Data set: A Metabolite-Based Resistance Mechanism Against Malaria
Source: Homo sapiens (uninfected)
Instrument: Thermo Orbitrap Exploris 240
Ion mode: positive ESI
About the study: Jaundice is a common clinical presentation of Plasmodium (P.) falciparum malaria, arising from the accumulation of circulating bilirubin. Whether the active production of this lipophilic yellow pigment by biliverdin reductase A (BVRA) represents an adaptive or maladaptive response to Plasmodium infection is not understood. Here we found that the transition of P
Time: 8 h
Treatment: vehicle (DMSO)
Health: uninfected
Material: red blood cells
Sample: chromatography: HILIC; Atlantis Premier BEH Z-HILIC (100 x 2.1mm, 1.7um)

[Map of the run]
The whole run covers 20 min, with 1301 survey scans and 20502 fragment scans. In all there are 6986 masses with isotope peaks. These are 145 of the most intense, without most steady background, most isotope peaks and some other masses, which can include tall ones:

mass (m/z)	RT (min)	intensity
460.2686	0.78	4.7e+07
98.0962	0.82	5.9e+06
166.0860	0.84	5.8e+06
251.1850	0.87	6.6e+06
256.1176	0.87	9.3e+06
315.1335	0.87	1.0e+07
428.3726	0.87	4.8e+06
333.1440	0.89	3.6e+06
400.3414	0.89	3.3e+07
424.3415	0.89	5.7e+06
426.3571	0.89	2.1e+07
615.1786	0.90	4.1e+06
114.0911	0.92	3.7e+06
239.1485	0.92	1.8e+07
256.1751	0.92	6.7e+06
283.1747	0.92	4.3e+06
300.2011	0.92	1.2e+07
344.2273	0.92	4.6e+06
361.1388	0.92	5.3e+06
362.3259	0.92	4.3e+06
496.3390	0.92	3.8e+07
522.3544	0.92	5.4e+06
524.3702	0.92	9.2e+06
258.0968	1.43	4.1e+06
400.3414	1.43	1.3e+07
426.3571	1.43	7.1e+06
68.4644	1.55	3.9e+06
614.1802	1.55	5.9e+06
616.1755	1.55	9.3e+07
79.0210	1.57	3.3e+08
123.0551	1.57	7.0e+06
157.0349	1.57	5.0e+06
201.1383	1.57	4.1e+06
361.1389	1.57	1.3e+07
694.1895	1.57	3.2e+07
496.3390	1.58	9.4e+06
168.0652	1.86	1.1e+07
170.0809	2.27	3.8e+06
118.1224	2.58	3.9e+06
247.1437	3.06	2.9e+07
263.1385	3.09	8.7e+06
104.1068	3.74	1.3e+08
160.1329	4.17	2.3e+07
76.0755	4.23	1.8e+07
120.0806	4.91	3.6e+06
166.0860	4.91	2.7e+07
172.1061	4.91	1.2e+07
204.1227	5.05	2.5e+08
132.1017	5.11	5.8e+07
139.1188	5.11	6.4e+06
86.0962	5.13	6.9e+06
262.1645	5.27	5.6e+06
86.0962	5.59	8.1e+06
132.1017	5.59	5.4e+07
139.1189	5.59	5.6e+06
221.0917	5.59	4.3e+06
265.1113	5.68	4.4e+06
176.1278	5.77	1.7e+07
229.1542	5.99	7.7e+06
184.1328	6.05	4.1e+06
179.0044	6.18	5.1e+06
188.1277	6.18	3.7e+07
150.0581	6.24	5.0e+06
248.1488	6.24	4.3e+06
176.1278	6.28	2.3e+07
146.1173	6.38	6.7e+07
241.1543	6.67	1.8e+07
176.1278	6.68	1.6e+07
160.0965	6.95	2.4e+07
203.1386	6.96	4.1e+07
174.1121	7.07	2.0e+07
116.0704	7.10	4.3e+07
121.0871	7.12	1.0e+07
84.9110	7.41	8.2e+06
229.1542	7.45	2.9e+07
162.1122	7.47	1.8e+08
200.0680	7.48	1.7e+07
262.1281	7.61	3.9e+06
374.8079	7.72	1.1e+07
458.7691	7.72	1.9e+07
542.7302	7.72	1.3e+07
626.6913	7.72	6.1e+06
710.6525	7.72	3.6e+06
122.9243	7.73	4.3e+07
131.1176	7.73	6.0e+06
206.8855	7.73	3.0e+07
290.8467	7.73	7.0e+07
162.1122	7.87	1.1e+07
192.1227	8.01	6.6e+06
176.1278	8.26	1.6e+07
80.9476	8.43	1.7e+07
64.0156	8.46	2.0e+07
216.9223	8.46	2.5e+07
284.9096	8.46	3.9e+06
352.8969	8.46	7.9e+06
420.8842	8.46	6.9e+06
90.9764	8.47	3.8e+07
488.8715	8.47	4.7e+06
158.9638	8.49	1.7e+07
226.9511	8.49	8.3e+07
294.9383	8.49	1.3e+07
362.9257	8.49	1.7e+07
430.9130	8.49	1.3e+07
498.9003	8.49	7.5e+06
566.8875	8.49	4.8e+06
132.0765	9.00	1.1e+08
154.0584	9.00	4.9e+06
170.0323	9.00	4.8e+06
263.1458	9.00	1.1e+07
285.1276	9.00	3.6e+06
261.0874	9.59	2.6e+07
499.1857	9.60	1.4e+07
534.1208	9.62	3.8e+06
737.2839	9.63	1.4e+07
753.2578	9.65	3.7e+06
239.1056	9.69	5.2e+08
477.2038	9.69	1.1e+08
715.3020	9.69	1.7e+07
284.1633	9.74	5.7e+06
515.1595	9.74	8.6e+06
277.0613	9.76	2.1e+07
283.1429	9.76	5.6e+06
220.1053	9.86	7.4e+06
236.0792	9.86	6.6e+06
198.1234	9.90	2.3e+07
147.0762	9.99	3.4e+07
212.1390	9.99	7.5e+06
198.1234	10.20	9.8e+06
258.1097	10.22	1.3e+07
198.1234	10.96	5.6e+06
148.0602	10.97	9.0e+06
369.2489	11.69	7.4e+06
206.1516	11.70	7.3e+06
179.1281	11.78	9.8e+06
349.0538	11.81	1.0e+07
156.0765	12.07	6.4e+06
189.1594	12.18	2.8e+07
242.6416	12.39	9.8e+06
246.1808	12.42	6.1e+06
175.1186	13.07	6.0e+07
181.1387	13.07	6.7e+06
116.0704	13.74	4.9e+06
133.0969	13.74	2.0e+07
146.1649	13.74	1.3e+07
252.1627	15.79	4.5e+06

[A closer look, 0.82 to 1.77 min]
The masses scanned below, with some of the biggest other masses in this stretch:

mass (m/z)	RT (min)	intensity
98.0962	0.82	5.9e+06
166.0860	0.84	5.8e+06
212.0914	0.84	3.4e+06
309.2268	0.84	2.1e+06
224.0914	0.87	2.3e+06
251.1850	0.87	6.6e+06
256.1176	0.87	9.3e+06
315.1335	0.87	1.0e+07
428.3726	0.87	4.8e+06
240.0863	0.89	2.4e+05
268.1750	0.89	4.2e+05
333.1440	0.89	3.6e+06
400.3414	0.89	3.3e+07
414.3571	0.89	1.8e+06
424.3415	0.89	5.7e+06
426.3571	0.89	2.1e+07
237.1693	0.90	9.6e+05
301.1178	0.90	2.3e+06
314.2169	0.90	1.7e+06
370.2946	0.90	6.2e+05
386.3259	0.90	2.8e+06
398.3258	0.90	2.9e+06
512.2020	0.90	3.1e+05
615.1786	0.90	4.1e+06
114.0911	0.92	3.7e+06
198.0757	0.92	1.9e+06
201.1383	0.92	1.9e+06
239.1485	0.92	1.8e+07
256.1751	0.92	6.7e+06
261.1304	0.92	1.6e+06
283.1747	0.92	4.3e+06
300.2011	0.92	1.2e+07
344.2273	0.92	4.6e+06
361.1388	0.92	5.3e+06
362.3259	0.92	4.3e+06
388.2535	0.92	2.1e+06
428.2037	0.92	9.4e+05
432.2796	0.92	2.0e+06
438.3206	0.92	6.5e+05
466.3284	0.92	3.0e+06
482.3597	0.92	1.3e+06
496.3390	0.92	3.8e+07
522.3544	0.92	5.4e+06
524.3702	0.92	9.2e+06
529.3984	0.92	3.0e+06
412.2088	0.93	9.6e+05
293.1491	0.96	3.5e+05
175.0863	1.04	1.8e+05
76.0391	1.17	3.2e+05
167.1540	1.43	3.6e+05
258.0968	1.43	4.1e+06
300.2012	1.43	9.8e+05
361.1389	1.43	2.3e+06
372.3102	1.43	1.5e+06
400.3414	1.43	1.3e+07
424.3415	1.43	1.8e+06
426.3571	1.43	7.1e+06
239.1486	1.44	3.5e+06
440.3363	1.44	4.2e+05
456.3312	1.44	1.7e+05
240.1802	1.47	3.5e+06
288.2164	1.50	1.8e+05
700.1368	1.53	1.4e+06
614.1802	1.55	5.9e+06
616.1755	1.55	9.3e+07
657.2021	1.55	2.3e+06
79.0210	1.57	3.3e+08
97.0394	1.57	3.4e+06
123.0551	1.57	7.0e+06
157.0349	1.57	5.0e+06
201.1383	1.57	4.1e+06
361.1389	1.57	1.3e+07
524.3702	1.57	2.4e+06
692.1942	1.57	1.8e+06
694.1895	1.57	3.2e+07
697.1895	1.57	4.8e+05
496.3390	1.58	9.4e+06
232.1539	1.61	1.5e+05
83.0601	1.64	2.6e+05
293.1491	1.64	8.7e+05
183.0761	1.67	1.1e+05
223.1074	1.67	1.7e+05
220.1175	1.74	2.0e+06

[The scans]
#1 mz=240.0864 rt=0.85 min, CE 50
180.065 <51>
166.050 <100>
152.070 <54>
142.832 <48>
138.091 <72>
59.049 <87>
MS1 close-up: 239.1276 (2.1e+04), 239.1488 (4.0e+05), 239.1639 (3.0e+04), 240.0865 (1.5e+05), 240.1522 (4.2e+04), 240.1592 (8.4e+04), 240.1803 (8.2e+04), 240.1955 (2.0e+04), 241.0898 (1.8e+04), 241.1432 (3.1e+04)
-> Composition C11H14NO5+; not identified further.
Peaks: m/z 59.049 C3H7O+ | m/z 138.091 C8H12NO+ | m/z 152.070 C8H10NO2+ loss of C3H4O3 | m/z 166.050 C8H8NO3+ loss of C3H6O2 | m/z 180.065 C9H10NO3+ loss of C2H4O2

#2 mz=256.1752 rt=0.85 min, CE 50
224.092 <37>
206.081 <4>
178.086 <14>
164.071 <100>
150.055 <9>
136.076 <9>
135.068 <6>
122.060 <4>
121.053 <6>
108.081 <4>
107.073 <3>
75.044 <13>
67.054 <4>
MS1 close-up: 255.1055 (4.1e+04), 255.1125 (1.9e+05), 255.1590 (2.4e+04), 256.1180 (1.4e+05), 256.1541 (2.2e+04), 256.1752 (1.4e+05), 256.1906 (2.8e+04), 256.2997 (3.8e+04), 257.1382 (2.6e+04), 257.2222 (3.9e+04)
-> Composition C10H26NO6+; not identified further. A better scan would help confirm this. Much of the strong signal is not assigned to this ion. The spectrum may be mixed.

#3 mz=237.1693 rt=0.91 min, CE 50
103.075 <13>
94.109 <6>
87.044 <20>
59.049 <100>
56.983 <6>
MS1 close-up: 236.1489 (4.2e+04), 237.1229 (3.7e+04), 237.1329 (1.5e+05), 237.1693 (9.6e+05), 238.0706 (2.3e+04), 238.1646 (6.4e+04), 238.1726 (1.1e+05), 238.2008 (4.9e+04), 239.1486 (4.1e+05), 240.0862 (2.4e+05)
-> Ion C11H25O5+, likely [M+H]+ of C11H24O5; structure open.
Peaks: m/z 59.049 C3H7O+ | m/z 87.044 C4H7O2+ | m/z 103.075 C5H11O2+

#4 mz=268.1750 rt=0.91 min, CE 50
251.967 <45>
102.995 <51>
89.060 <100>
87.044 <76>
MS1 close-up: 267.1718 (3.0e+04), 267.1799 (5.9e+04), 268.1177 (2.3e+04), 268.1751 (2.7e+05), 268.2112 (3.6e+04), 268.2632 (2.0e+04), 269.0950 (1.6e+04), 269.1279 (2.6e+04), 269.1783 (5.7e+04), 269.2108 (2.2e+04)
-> Composition C11H26NO6+; not identified further.
Possible structures for C11H22O6 [M+NH4]+ (probability): 15% 2,3,4,5,6-pentamethoxyhexanal, COCC(OC)C(OC)C(OC)C(C=O)OC | 85% other
Peaks: m/z 87.044 C4H7O2+ | m/z 89.060 C4H9O2+

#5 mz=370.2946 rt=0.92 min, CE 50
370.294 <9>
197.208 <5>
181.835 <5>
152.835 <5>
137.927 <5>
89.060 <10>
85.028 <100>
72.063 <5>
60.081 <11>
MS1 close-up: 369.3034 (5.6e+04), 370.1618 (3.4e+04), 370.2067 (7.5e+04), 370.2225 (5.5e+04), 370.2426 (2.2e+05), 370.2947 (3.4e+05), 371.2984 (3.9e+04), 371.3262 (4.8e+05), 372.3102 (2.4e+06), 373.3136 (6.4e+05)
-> Composition C21H40NO4+; not identified further.
Peaks: m/z 60.081 C3H10N+ | m/z 85.028 C4H5O2+ | m/z 370.294 C21H40NO4+ precursor

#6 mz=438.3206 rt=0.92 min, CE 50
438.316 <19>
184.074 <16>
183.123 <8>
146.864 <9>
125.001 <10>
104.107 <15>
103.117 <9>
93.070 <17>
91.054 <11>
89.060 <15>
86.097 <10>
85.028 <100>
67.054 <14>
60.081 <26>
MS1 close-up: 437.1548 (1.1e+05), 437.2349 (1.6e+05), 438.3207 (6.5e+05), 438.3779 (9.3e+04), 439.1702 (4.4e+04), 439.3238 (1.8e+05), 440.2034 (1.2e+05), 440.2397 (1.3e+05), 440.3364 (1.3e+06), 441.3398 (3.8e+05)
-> [M+H]+ of CAR 18:3;O, C25H43NO5 (rule-based lipid annotation).
Peaks: m/z 60.081 C3H10N+ | m/z 67.054 C5H7+ | m/z 85.028 C4H5O2+ | m/z 86.097 C5H12N+ | m/z 91.054 C7H7+ | m/z 93.070 C7H9+ | m/z 104.107 C5H14NO+ | m/z 438.316 C25H44NO5+ precursor

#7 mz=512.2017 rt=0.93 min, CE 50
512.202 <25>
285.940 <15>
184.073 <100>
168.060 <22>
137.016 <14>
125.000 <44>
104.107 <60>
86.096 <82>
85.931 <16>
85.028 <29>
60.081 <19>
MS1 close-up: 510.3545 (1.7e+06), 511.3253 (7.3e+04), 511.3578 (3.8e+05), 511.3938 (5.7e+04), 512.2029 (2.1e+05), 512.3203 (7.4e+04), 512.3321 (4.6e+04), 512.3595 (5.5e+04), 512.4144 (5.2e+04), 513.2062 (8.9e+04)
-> No confident formula. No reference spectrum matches. The spectrum may be mixed.

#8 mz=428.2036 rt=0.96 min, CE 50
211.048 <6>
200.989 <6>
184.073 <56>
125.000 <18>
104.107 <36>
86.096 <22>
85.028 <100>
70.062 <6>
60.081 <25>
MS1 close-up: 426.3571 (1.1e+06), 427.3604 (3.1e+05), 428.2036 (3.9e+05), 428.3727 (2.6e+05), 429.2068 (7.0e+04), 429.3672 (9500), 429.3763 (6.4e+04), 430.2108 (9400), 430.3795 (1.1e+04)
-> Likely the lipid LPC 9:1;O2 (C17H34NO9P, [M+H]+).
Peaks: m/z 60.081 C3H10N+ | m/z 85.028 C4H5O2+ | m/z 86.096 C5H12N+ | m/z 104.107 C5H14NO+ | m/z 125.000 C2H6O4P+ | m/z 184.073 C5H15NO4P+

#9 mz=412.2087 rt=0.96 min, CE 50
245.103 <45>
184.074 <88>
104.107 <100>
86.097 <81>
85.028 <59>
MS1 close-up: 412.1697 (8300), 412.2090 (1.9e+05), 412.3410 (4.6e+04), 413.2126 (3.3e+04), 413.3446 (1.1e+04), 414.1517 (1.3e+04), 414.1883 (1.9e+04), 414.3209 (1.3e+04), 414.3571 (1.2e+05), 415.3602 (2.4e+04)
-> Ion C17H35NO8P+, likely [M+H]+ of C17H34NO8P; structure open.
Peaks: m/z 85.028 C4H5O2+ | m/z 86.097 C5H12N+ | m/z 104.107 C5H14NO+

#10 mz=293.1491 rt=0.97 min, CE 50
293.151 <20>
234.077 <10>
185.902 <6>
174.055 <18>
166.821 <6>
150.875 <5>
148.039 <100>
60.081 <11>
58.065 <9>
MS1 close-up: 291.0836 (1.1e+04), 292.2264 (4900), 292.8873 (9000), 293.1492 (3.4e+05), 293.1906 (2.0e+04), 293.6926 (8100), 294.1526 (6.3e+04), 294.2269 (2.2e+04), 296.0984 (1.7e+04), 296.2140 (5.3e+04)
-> Composition C15H21N2O4+; not identified further.
Peaks: m/z 58.065 C3H8N+ | m/z 60.081 C3H10N+ | m/z 148.039 C8H6NO2+ | m/z 174.055 C10H8NO2+ | m/z 234.077 C12H12NO4+ loss of C3H9N | m/z 293.151 C15H21N2O4+ precursor

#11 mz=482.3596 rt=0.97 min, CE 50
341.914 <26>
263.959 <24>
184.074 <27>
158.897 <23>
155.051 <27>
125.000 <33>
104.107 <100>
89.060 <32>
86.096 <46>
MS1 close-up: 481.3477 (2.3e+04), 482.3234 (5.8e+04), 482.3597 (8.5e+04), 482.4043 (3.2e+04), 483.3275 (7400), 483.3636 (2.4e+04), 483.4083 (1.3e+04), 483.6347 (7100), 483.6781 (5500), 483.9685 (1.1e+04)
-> Ion C24H53NO6P+, likely [M+H]+ of C24H52NO6P; structure open. The spectrum may be mixed.
Peaks: m/z 86.096 C5H12N+ | m/z 104.107 C5H14NO+ | m/z 125.000 C2H6O4P+ | m/z 184.074 C5H15NO4P+

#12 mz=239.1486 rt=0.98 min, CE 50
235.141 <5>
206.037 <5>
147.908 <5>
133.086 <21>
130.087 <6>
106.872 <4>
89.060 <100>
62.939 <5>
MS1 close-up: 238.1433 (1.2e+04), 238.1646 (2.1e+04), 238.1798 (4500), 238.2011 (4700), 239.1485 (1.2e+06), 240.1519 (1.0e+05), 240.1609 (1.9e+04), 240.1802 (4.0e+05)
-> Appears at about the same time as scan 2, and together they fit one molecule, C10H22O6, as [M+NH4]+ there and [M+H]+ here. Likely pentaethylene glycol, OCCOCCOCCOCCOCCO (C10H22O6, [M+H]+).
Possible structures for C10H22O6 [M+H]+ (probability): 87% pentaethylene glycol, OCCOCCOCCOCCOCCO | 13% other
Peaks: m/z 89.060 C4H9O2+ (*CCOCCO) | m/z 133.086 C6H13O3+ (*CCOCCOCCO)

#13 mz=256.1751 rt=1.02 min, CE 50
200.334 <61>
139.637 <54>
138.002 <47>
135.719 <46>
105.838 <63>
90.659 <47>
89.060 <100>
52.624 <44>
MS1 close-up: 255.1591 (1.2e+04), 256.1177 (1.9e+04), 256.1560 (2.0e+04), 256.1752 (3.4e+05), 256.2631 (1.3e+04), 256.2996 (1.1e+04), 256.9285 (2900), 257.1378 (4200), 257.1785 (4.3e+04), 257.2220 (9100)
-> Appears at about the same time as scan 12, and the two masses fit one molecule, C10H22O6, as [M+H]+ there and [M+NH4]+ here. So this ion is probably C10H26NO6+.

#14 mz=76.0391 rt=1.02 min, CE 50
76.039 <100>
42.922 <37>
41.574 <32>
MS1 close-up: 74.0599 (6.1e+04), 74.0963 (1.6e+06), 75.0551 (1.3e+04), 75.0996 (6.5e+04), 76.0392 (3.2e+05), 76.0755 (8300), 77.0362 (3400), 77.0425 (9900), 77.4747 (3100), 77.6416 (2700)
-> Best ion formula, uncertain: C2H6NO2+. A better scan would help confirm this.

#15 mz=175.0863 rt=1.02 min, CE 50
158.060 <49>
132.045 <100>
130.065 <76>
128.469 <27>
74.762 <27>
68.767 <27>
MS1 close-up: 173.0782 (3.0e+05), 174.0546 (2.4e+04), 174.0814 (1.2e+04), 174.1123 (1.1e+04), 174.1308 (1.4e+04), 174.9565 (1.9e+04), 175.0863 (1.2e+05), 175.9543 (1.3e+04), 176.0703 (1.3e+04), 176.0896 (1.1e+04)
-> Ion C10H11N2O+, likely [M+H]+ of C10H10N2O; structure open.
Possible structures for C10H10N2O [M+H]+ (probability): 7% 3-[(E)-2-aminoethenyl]-1H-indol-5-ol, NC=Cc1c[nH]c2ccc(O)cc12 | 4% indole-3-acetamide, NC(=O)Cc1c[nH]c2ccccc12 | 89% other
Peaks: m/z 130.065 C9H8N+ loss of CH3NO | m/z 132.045 C8H6NO+ loss of C2H5N | m/z 158.060 C10H8NO+ loss of NH3

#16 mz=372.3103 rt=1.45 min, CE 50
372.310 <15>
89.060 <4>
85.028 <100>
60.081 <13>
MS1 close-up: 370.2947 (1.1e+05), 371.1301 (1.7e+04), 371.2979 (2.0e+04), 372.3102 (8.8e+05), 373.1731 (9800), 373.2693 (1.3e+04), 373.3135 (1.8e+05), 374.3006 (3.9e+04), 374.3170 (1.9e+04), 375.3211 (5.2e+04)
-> Composition C21H42NO4+; not identified further.
Peaks: m/z 60.081 C3H10N+ | m/z 85.028 C4H5O2+ | m/z 372.310 C21H42NO4+ precursor

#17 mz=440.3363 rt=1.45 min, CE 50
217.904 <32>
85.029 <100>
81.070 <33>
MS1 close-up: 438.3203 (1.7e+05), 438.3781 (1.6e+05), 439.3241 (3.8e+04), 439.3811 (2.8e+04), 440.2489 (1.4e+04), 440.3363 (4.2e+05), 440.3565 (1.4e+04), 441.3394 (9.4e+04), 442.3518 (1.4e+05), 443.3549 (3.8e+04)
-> Composition C25H46NO5+; not identified further.
Peaks: m/z 81.070 C6H9+ | m/z 85.029 C4H5O2+

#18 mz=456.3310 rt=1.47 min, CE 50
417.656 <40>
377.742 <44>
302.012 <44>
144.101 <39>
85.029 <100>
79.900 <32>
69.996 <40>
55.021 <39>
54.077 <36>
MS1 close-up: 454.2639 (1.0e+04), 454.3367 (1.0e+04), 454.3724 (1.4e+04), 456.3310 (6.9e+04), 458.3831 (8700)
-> Level 3: CAR 18:2;O2 | C25H45NO6 | [M+H]+.
Peaks: m/z 85.029 C4H5O2+ | m/z 144.101 C7H14NO2+

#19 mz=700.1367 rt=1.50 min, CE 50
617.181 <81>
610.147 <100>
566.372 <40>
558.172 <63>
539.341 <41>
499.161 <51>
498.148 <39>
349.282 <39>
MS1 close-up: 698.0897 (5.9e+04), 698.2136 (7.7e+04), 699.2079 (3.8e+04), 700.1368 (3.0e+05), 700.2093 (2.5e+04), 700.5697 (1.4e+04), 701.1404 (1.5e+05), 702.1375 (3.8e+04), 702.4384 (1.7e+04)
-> C26H30ClF3N3O14+ fits the precursor's mass; [M+H]+ of C26H29ClF3N3O14. Structure not assigned.
Peaks: m/z 610.147 C26H26F2N3O12+

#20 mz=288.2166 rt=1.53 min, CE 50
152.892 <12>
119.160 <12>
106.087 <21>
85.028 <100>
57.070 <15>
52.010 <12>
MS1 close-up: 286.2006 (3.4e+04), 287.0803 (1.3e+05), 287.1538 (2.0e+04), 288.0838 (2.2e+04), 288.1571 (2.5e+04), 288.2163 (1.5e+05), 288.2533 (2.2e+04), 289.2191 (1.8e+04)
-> Composition C15H30NO4+; not identified further.
Peaks: m/z 57.070 C4H9+ | m/z 85.028 C4H5O2+ | m/z 106.087 C4H12NO2+

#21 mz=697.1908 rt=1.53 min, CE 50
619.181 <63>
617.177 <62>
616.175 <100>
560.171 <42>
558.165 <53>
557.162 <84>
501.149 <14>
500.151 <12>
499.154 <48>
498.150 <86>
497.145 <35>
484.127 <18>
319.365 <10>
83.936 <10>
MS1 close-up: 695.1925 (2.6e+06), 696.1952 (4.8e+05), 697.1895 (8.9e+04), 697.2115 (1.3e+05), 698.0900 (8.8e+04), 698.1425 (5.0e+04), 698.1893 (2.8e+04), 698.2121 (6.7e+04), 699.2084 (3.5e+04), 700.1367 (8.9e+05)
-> Ranked ion formulas (unconfirmed): C36H35ClN2NaO9+ 0.11. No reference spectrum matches. The spectrum may be mixed.

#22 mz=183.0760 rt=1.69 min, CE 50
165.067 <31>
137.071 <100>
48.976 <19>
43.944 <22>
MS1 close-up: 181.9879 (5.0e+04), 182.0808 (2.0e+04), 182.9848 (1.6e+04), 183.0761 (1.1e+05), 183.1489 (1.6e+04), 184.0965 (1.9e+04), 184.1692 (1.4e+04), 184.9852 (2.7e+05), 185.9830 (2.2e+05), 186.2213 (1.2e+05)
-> Ion C8H11N2O3+, likely [M+H]+ of C8H10N2O3; structure open.
Possible structures for C8H10N2O3 [M+H]+ (probability): 7% CCc1nccnc1C(O)C(=O)O (in silico) | 3% Cc1cnc(OCC(=O)O)cc1N (in silico) | 90% other
Peaks: m/z 137.071 C7H9N2O+ loss of CH2O2

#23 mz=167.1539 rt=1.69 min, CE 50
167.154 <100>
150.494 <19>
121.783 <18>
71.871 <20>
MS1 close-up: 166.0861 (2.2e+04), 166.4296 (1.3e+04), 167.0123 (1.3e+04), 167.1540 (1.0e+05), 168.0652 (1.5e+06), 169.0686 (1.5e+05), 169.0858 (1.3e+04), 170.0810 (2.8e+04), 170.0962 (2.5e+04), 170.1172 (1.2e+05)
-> Best ion formula, uncertain: C10H19N2+. A better scan would help confirm this.

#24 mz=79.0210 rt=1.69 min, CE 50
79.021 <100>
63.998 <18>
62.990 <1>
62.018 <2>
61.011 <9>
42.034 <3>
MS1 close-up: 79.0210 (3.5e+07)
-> Likely Dimethyl sulfoxide, C[S+](C)[O-] (C2H6OS, [M+H]+).
Possible structures for C2H6OS [M+H]+ (probability): 90% Dimethyl sulfoxide, C[S+](C)[O-] | 10% other
Peaks: m/z 61.011 C2H5S+ loss of H2O | m/z 62.990 CH3OS+ loss of CH4 | m/z 79.021 C2H7OS+ precursor

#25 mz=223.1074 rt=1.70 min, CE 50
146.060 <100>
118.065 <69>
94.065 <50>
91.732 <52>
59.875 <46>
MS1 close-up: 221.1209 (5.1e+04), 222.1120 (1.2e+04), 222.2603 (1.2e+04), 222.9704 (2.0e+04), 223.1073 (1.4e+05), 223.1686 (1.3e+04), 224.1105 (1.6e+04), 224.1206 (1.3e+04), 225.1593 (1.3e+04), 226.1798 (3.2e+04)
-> Composition C11H15N2O3+; not identified further.
Peaks: m/z 94.065 C6H8N+ | m/z 118.065 C8H8N+ | m/z 146.060 C9H8NO+ loss of C2H7NO2

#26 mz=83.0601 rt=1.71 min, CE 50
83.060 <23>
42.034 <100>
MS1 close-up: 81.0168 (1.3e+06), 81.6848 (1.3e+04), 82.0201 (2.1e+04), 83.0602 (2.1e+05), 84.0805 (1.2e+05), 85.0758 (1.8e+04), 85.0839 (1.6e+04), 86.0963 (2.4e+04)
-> Composition C4H7N2+; not identified further. A better scan would help confirm this.
Peaks: m/z 42.034 C2H4N+ loss of C2H3N | m/z 83.060 C4H7N2+ precursor

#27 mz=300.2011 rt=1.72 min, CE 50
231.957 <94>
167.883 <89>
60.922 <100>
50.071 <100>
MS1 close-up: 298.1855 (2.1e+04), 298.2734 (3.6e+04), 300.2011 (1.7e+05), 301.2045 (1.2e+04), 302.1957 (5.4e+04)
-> Composition C12H30NO7+; not identified further. A better scan would help confirm this. Much of the strong signal is not assigned to this ion.

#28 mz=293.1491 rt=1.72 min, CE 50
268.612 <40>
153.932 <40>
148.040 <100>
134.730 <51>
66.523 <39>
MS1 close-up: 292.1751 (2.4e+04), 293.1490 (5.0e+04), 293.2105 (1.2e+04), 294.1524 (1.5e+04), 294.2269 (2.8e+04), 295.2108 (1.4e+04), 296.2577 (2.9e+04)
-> Best ion formula, uncertain: C15H21N2O4+. A better scan would help confirm this. Much of the strong signal is not assigned to this ion.

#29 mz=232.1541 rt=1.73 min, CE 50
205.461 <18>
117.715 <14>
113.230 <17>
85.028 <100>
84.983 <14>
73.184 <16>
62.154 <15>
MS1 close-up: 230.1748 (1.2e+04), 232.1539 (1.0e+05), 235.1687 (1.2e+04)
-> Composition C11H22NO4+; not identified further. A better scan would help confirm this.
Peaks: m/z 85.028 C4H5O2+

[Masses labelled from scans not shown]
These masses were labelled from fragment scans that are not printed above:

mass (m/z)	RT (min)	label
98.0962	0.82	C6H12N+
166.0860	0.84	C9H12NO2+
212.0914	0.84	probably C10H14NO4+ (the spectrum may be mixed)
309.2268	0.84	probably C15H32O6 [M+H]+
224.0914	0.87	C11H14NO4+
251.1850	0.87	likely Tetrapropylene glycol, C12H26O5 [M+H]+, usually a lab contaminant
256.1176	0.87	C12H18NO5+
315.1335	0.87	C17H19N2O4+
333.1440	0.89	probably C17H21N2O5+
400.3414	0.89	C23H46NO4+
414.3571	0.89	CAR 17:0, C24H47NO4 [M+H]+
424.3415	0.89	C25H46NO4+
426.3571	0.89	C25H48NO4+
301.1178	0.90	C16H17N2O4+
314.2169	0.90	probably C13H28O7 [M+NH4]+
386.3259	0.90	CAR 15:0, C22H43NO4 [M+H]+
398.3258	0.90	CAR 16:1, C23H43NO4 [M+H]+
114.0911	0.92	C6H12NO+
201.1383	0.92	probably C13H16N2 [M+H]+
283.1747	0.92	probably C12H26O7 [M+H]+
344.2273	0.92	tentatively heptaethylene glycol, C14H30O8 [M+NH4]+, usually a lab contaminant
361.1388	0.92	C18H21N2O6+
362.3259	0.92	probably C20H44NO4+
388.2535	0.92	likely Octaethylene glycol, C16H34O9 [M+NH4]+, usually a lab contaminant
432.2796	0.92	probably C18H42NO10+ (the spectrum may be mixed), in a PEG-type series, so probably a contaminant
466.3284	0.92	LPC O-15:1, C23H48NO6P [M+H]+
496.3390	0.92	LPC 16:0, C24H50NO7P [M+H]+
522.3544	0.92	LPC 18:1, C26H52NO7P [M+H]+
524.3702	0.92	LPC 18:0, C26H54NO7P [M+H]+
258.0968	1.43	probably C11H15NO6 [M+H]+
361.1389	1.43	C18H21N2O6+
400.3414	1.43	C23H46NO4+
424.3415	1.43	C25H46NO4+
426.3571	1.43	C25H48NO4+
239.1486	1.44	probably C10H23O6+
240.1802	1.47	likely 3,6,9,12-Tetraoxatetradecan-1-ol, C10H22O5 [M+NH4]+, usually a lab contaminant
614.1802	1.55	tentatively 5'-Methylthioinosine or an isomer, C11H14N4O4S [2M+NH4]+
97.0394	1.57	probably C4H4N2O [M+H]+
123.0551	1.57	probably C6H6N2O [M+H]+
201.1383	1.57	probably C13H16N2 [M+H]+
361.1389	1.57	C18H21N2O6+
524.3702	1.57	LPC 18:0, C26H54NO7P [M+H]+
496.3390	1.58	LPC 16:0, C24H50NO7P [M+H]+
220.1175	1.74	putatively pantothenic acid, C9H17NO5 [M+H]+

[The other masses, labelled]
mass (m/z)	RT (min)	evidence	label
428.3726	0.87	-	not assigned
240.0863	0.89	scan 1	C11H14NO5+
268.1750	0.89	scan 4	C11H26NO6+
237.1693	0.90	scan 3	probably C11H24O5 [M+H]+
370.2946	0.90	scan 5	C21H40NO4+
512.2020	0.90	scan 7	not assigned
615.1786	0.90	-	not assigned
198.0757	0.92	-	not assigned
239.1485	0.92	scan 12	likely pentaethylene glycol, C10H22O6 [M+H]+, usually a lab contaminant
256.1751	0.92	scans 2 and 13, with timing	probably [M+NH4]+ of the molecule that gives 239.1485 (likely pentaethylene glycol), usually a lab contaminant
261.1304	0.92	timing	probably [M+Na]+ of the molecule that gives 239.1485 (likely pentaethylene glycol), usually a lab contaminant
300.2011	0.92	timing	probably [M+NH4]+ of the molecule that gives 283.1747 (C12H26O7)
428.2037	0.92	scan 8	likely LPC 9:1;O2, C17H34NO9P [M+H]+
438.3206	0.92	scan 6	CAR 18:3;O, C25H43NO5 [M+H]+
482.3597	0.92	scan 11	probably C24H52NO6P [M+H]+ (the spectrum may be mixed)
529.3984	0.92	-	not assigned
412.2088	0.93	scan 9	probably C17H34NO8P [M+H]+
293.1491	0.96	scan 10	C15H21N2O4+
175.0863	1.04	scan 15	probably C10H10N2O [M+H]+
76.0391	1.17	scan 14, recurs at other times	tentatively C2H6NO2+ (perhaps background, or a peak's tail)
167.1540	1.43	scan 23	tentatively C10H19N2+
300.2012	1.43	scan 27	probably C12H30NO7+ (the spectrum may be mixed), in a PEG-type series, so probably a contaminant
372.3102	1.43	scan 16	C21H42NO4+
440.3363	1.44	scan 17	C25H46NO5+
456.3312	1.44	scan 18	CAR 18:2;O2, C25H45NO6 [M+H]+
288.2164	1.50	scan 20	C15H30NO4+
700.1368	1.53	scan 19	probably C26H29ClF3N3O14 [M+H]+
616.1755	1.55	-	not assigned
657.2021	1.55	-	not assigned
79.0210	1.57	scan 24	likely Dimethyl sulfoxide, C2H6OS [M+H]+, usually a lab contaminant
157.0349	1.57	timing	probably [2M+H]+ of the molecule that gives 79.0210 (likely Dimethyl sulfoxide), usually a lab contaminant
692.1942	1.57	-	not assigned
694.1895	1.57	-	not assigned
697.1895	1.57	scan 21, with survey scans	probably an isotope peak of 694.1895
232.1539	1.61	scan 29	probably C11H22NO4+
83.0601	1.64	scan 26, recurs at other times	probably C4H7N2+ (perhaps background, or a peak's tail)
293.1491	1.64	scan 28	tentatively C15H21N2O4+ (the spectrum may be mixed)
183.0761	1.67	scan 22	probably C8H10N2O3 [M+H]+
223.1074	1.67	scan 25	C11H15N2O3+

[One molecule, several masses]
- At 0.92 min, 3 masses probably come from one molecule, likely pentaethylene glycol (C10H22O6), usually a lab contaminant: 239.1485 [M+H]+, 261.1304 [M+Na]+ and 256.1751 [M+NH4]+.
- At 0.92 min, 2 masses probably come from one molecule, C12H26O7: 283.1747 [M+H]+ and 300.2011 [M+NH4]+.
- At 1.57 min, 2 masses probably come from one molecule, likely Dimethyl sulfoxide (C2H6OS), usually a lab contaminant: 79.0210 [M+H]+ and 157.0349 [2M+H]+.